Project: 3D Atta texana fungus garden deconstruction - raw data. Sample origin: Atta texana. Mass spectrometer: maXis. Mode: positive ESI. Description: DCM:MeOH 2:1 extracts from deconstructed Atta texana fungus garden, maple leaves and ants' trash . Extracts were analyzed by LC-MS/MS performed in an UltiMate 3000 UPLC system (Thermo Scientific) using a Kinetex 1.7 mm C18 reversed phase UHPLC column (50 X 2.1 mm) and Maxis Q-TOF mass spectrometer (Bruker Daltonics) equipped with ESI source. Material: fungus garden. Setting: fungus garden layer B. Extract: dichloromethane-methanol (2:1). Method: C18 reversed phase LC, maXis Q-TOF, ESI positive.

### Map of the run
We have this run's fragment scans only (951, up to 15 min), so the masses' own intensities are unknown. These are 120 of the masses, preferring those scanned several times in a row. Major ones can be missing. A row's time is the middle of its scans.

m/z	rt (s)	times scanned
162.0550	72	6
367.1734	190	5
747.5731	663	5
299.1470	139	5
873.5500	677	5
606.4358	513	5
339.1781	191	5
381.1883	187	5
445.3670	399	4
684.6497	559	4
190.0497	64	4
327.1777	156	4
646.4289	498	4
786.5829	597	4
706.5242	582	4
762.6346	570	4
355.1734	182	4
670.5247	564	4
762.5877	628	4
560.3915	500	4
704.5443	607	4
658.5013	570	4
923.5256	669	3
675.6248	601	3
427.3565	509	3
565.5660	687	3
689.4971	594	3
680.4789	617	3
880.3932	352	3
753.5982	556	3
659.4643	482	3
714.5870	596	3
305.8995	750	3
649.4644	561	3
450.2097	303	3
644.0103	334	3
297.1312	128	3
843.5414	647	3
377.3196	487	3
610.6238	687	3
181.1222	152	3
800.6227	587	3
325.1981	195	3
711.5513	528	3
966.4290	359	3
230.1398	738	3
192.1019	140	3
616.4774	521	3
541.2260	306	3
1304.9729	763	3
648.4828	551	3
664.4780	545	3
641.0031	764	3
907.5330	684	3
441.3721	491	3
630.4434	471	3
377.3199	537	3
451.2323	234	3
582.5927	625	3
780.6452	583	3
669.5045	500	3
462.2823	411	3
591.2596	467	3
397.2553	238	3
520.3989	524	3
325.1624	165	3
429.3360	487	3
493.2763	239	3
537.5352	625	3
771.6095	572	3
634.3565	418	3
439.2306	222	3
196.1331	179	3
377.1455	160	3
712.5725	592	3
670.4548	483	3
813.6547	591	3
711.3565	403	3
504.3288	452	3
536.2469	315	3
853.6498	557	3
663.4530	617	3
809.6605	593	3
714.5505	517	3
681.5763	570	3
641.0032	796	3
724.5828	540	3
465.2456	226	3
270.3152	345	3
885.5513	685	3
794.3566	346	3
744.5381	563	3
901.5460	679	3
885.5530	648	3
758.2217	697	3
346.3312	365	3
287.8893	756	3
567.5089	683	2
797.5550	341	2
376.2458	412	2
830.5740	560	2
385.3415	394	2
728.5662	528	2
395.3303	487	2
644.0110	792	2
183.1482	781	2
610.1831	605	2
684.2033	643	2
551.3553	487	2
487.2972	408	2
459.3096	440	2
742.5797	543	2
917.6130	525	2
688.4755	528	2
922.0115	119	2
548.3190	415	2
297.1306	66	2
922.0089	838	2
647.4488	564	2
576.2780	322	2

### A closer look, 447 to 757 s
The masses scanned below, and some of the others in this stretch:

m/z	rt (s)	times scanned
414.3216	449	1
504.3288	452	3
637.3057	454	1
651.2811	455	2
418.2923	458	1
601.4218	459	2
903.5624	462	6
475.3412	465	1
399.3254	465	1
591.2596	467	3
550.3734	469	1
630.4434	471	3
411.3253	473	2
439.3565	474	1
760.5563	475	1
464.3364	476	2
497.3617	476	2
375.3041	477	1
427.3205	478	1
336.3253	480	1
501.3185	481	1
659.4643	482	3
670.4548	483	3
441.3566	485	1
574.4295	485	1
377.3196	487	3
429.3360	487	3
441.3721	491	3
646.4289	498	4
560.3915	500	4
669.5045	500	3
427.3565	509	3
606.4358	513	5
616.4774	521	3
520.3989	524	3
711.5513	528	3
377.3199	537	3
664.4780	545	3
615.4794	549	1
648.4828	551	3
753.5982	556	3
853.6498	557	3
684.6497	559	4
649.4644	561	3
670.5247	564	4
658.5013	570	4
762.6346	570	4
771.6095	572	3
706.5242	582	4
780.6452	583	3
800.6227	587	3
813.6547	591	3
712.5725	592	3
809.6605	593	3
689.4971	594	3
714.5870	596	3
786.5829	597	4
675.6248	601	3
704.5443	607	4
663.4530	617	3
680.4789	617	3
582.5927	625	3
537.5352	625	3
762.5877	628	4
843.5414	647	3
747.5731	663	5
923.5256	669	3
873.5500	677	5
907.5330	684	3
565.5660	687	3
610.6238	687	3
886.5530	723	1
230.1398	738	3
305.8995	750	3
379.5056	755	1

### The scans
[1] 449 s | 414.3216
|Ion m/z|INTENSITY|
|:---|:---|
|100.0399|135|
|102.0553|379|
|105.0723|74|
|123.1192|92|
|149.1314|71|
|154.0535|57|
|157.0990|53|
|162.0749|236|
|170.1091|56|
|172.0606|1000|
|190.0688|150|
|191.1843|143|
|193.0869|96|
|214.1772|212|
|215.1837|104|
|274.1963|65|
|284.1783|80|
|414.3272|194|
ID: Best ion formula, uncertain: C23H44NO5+.
Peak assignments:
172.0606 C7H10NO4+
149.1314 C11H17+
102.0553 C4H8NO2+
100.0399 C4H6NO2+

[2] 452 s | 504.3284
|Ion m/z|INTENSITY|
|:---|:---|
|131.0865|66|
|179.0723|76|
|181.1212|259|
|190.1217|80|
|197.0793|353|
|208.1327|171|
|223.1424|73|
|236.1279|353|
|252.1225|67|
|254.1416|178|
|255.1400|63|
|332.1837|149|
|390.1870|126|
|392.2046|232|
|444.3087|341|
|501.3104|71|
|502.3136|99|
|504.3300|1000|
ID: Best ion formula, uncertain: C27H47NNaO6+.
Peak assignments:
504.3300 C27H47NNaO6+ precursor
444.3087 C25H43NNaO4+
392.2046 C19H31NNaO6+
390.1870 C19H29NNaO6+
332.1837 C17H27NNaO4+
252.1225 C13H18NO4+
236.1279 C13H18NO3+
208.1327 C12H18NO2+
197.0793 C8H14NaO4+
190.1217 C12H16NO+
181.1212 C11H17O2+
179.0723 C13H9N+•

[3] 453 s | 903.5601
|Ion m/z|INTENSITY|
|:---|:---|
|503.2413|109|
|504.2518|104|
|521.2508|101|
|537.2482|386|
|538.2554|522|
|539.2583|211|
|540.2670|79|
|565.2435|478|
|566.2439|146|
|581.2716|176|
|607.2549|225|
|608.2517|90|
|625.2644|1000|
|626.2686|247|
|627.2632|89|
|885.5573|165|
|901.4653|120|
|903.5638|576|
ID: C55H75N4O7+; most likely C55H74N4O7 as [M+H]+. No structure assigned. Likely class: Tetrapyrroles and derivatives. This scan alone may not settle the call.
Peak assignments:
903.5638 C55H75N4O7+ precursor
625.2644 C35H37N4O7+
607.2549 C35H35N4O6+
565.2435 C33H33N4O5+
538.2554 C29H36N3O7+
537.2482 C32H33N4O4+
521.2508 C31H37O7+
504.2518 C34H34NO3+
Possible structures for C55H74N4O7 [M+H]+ (probability):
C=Cc1c(C)c2cc3nc(c4c5nc(cc6[nH]c(cc1[nH]2)c(C)c6CC)C(C)=C5C(=O)OC4(O)C(=O)OC)C(CCC(=O)OCC=C(C)CCCC(C)CCCC(C)CCCC(C)C)C3C 0.38
none of these 0.62

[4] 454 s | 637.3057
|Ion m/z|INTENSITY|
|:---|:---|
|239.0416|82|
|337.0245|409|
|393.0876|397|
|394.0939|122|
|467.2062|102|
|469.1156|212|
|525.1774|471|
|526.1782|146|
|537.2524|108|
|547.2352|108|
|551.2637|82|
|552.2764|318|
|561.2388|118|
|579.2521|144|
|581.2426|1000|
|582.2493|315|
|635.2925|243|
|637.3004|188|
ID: Best ion formula, uncertain: C33H51O8P2+.
Peak assignments:
637.3004 C33H51O8P2+ precursor
582.2493 C29H44O8P2+•
581.2426 C29H43O8P2+
552.2764 C29H46O6P2+•
547.2352 C29H41O6P2+
537.2524 C28H43O6P2+
525.1774 C25H35O8P2+
469.1156 C21H27O8P2+
393.0876 C15H23O8P2+
Possible structures for C33H50O8P2 [M+H]+ (probability):
CC(C)(C)c1ccc(OP2(=O)OCC3(CO2)COP(=O)(Oc2ccc(C(C)(C)C)cc2C(C)(C)C)OC3)c(C(C)(C)C)c1 0.47
none of these 0.53

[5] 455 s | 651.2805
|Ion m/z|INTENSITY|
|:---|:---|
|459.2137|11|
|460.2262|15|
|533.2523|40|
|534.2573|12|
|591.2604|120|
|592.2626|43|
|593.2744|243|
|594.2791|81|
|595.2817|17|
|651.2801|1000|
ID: Best ion formula, uncertain: C37H39N4O7+. This scan alone may not settle the call.
Peak assignments:
651.2801 C37H39N4O7+ precursor
593.2744 C35H37N4O5+
591.2604 C35H35N4O5+
460.2262 C32H30NO2+
459.2137 C24H31N2O7+

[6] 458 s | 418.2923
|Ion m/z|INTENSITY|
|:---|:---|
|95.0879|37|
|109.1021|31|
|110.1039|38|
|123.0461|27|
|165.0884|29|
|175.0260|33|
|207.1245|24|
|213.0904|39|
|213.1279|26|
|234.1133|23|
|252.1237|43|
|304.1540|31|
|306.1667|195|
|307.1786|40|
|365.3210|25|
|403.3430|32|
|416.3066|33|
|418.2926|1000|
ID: No formula scored well. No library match.

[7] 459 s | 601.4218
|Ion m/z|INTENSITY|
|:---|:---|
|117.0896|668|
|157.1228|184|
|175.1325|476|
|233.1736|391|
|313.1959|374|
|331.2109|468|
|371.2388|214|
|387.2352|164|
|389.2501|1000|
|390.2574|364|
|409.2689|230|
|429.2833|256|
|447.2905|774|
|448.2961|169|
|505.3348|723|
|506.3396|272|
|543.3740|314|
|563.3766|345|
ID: Best ion formula, uncertain: C40H57O4+. This scan alone may not settle the call.

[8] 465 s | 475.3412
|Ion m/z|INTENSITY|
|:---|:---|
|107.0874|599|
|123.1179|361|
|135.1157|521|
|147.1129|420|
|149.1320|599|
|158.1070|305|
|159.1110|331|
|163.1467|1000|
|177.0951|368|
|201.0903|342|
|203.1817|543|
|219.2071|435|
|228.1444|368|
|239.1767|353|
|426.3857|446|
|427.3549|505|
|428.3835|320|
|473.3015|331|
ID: By mass alone: 149.1320 C11H17+, 147.1129 C6H15N2O2+. No formula scored well. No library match.

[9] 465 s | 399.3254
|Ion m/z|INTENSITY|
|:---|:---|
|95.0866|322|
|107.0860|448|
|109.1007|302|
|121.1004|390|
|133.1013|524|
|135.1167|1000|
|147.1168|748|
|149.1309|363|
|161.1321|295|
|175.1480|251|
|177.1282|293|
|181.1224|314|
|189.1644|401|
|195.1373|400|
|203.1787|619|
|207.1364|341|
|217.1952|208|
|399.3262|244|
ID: Best ion formula, uncertain: C27H43O2+.
Peak assignments:
399.3262 C27H43O2+ precursor
217.1952 C16H25+
203.1787 C15H23+
195.1373 C12H19O2+
189.1644 C14H21+
181.1224 C11H17O2+
177.1282 C12H17O+
175.1480 C13H19+
161.1321 C12H17+
147.1168 C11H15+
135.1167 C10H15+
133.1013 C10H13+
121.1004 C9H13+
109.1007 C8H13+
107.0860 C8H11+

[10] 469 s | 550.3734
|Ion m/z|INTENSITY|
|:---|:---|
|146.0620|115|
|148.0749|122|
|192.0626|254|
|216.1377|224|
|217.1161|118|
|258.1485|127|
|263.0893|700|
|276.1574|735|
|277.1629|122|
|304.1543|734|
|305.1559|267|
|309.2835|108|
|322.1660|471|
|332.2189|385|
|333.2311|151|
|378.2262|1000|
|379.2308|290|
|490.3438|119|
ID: Best ion formula, uncertain: C31H52NO7+. This scan alone may not settle the call.
Peak assignments:
378.2262 C21H32NO5+
333.2311 C20H31NO3+•
322.1660 C17H24NO5+
304.1543 C17H22NO4+
258.1485 C16H20NO2+
216.1377 C14H18NO+
148.0749 C9H10NO+

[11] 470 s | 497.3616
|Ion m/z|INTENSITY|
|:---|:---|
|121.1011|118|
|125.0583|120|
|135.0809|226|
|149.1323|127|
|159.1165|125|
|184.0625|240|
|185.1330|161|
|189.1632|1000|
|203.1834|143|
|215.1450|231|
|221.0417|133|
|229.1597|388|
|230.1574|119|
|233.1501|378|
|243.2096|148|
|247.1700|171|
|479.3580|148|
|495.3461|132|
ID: Best ion formula, uncertain: C32H49O4+.
Peak assignments:
247.1700 C16H23O2+
243.2096 C18H27+
229.1597 C16H21O+
189.1632 C14H21+
185.1330 C14H17+
159.1165 C12H15+
149.1323 C11H17+
135.0809 C9H11O+
121.1011 C9H13+

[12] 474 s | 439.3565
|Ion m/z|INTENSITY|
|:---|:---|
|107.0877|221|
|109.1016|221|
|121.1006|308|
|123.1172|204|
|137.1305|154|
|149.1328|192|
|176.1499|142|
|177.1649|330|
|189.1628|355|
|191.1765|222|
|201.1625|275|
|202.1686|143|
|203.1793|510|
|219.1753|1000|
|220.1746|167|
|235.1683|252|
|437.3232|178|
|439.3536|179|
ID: Ion formula C30H47O2+; adduct and structure open.

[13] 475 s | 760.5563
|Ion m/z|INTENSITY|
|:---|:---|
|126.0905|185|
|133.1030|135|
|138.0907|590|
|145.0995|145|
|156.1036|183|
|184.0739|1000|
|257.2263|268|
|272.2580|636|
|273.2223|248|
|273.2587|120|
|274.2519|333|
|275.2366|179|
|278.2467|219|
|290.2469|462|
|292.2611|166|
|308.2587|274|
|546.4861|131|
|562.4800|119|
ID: No formula scored well. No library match.

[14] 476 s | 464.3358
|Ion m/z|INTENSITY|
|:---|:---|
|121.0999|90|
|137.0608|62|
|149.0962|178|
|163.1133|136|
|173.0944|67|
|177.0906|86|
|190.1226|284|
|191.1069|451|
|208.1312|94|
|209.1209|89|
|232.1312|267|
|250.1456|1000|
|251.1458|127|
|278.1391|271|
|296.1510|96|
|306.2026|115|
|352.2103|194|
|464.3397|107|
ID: Best ion formula, uncertain: C27H46NO5+. This scan alone may not settle the call.
Peak assignments:
464.3397 C27H46NO5+ precursor
352.2103 C19H30NO5+
278.1391 C15H20NO4+
191.1069 C12H15O2+
190.1226 C12H16NO+
177.0906 C11H13O2+
149.0962 C10H13O+

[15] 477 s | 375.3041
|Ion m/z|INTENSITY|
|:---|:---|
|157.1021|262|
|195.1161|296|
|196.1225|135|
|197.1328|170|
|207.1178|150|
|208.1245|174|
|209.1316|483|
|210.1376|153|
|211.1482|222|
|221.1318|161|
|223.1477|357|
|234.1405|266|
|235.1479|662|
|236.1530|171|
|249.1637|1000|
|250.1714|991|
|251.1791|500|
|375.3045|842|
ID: Best ion formula, uncertain: C28H39+. This scan alone may not settle the call.
Peak assignments:
375.3045 C28H39+ precursor
251.1791 C19H23+
250.1714 C19H22+•
249.1637 C19H21+
235.1479 C18H19+
234.1405 C18H18+•
223.1477 C17H19+
221.1318 C17H17+
211.1482 C16H19+
209.1316 C16H17+
208.1245 C16H16+•
197.1328 C15H17+
195.1161 C15H15+

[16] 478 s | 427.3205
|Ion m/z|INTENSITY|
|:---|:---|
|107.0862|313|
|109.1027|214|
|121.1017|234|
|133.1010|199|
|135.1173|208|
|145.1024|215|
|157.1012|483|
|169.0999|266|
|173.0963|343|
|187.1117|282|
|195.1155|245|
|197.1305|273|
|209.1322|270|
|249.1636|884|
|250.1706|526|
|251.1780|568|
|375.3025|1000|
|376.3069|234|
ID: Best ion formula, uncertain: C28H43O3+.

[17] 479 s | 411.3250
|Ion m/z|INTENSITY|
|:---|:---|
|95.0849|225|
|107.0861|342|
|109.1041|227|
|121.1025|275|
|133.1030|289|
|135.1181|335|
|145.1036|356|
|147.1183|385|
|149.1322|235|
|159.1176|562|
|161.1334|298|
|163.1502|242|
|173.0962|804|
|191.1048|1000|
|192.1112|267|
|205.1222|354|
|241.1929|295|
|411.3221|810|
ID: By mass alone: 149.1322 C11H17+, 107.0861 C8H11+, 95.0849 C7H11+. No formula scored well. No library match.

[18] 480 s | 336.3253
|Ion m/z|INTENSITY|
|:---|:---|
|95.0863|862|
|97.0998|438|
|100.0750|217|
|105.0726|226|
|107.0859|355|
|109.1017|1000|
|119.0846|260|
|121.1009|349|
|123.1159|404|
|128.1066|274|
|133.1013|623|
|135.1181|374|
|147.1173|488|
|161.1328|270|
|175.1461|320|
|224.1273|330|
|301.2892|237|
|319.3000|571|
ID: A weak lead: FA 22:2 amide, C22H41NO, [M+H]+.
Peak assignments:
319.3000 C22H39O+
301.2892 C22H37+
161.1328 C12H17+
147.1173 C11H15+
133.1013 C10H13+
128.1066 C7H14NO+
123.1159 C9H15+
121.1009 C9H13+
119.0846 C9H11+
109.1017 C8H13+
107.0859 C8H11+
100.0750 C5H10NO+
95.0863 C7H11+

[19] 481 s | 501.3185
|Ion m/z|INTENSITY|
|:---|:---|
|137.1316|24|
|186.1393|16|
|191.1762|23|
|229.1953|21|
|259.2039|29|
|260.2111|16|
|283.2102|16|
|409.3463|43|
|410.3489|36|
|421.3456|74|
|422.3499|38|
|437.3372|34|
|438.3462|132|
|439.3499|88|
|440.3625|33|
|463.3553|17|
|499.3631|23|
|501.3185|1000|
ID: By mass alone: 137.1316 C10H17+. No formula scored well. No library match.

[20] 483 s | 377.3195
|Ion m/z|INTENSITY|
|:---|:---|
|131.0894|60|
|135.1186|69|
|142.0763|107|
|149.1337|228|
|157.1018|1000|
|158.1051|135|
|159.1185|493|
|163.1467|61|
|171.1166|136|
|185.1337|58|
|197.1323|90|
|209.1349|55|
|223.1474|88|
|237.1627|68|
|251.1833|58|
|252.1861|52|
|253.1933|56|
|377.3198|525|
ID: Ion formula C28H41+; adduct and structure open. This scan alone may not settle the call.
Peak assignments:
377.3198 C28H41+ precursor
237.1627 C18H21+
223.1474 C17H19+
197.1323 C15H17+
171.1166 C13H15+
157.1018 C12H13+

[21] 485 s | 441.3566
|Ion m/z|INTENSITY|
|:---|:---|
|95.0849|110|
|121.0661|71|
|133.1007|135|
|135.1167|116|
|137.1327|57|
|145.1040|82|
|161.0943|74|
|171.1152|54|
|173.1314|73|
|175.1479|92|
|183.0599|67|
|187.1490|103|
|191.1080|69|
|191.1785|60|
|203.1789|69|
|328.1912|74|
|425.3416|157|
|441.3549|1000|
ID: By mass alone: 137.1327 C10H17+, 135.1167 C10H15+, 133.1007 C10H13+, 95.0849 C7H11+. No formula scored well. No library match.

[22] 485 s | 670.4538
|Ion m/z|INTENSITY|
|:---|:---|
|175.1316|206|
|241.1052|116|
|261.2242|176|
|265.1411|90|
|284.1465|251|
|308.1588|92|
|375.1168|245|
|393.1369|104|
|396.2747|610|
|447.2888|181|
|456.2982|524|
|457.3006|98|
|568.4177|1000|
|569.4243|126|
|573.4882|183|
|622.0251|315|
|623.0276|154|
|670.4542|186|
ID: No formula scored well. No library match.

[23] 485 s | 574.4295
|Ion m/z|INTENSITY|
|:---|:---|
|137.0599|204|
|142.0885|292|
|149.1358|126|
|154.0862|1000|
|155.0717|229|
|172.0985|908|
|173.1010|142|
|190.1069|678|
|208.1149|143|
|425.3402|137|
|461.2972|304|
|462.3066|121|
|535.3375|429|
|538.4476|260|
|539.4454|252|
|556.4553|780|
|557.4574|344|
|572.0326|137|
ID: By mass alone: 154.0862 C8H12NO2+. No formula scored well. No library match.

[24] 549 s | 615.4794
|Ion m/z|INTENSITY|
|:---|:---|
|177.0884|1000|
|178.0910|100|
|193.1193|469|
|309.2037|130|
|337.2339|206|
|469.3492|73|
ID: No formula scored well. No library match.

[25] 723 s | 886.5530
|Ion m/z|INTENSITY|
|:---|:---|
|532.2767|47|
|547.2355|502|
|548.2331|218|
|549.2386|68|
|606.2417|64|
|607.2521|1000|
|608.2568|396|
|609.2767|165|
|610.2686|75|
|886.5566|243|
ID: C55H73N4O6+; most likely C55H72N4O6 as [M+H]+. No structure assigned. Likely class: Tetrapyrroles and derivatives. What was isolated is the M+1 isotope of that ion.

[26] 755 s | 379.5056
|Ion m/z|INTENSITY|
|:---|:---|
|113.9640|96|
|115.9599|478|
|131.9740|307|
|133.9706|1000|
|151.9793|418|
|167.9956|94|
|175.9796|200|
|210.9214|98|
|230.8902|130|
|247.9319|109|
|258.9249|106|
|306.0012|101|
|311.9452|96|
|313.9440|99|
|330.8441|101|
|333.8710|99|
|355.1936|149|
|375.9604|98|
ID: Likely inorganic or metal-containing ion.

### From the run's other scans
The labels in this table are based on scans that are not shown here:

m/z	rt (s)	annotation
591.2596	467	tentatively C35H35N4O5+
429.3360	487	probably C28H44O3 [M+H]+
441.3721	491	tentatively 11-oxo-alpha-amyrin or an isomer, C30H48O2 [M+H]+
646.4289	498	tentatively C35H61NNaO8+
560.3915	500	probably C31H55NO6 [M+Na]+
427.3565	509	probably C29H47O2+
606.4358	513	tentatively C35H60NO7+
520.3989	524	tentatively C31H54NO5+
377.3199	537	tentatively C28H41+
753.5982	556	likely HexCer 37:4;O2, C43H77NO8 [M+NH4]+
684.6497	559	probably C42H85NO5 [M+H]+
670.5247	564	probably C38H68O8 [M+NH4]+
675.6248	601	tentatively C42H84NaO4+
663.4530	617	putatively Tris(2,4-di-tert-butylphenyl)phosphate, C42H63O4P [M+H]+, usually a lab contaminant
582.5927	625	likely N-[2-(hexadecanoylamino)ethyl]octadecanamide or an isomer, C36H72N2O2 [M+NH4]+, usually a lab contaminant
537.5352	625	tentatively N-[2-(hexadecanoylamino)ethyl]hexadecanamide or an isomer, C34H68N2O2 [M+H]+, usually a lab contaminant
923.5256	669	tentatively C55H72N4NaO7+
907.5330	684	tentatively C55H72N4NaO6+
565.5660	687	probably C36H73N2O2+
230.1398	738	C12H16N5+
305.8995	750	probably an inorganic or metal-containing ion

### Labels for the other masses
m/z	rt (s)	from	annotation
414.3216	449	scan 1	tentatively C23H44NO5+
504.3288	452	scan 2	tentatively C27H47NNaO6+
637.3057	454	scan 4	tentatively C33H51O8P2+
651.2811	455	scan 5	tentatively C37H39N4O7+
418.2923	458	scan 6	not assigned
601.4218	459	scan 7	tentatively C40H57O4+
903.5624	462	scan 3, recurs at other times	probably C55H74N4O7 [M+H]+ (perhaps background, or a peak's tail)
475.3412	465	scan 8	not assigned
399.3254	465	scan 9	tentatively C27H43O2+
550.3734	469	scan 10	tentatively C31H52NO7+
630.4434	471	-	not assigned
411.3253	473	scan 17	not assigned
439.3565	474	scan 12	probably C30H47O2+
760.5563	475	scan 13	not assigned
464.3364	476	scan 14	tentatively C27H46NO5+
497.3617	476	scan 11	tentatively C32H49O4+
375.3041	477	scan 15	tentatively C28H39+
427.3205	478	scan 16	tentatively C28H43O3+
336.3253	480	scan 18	tentatively FA 22:2 amide, C22H41NO [M+H]+, usually a lab contaminant
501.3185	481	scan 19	not assigned
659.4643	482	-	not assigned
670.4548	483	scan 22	not assigned
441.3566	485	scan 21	not assigned
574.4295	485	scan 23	not assigned
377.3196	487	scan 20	probably C28H41+
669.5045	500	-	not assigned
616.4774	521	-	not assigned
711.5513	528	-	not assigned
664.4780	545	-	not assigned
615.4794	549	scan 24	not assigned
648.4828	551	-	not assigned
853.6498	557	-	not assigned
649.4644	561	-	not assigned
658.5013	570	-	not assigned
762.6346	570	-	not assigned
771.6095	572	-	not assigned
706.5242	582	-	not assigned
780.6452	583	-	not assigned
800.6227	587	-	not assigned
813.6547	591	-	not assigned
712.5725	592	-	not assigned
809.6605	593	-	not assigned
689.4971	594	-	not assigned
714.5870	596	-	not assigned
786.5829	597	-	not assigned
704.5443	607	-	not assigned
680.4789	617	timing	probably [M+NH4]+ of the molecule that gives 663.4530 (putatively Tris(2,4-di-tert-butylphenyl)phosphate), usually a lab contaminant
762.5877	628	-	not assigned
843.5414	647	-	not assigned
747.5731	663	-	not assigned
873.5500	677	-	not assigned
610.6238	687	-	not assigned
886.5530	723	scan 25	perhaps an isotope peak of C55H73N4O6+
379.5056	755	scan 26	probably an inorganic or metal-containing ion

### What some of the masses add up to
- At 617 s, 2 masses probably come from one molecule, putatively Tris(2,4-di-tert-butylphenyl)phosphate (C42H63O4P), usually a lab contaminant: 663.4530 [M+H]+ and 680.4789 [M+NH4]+.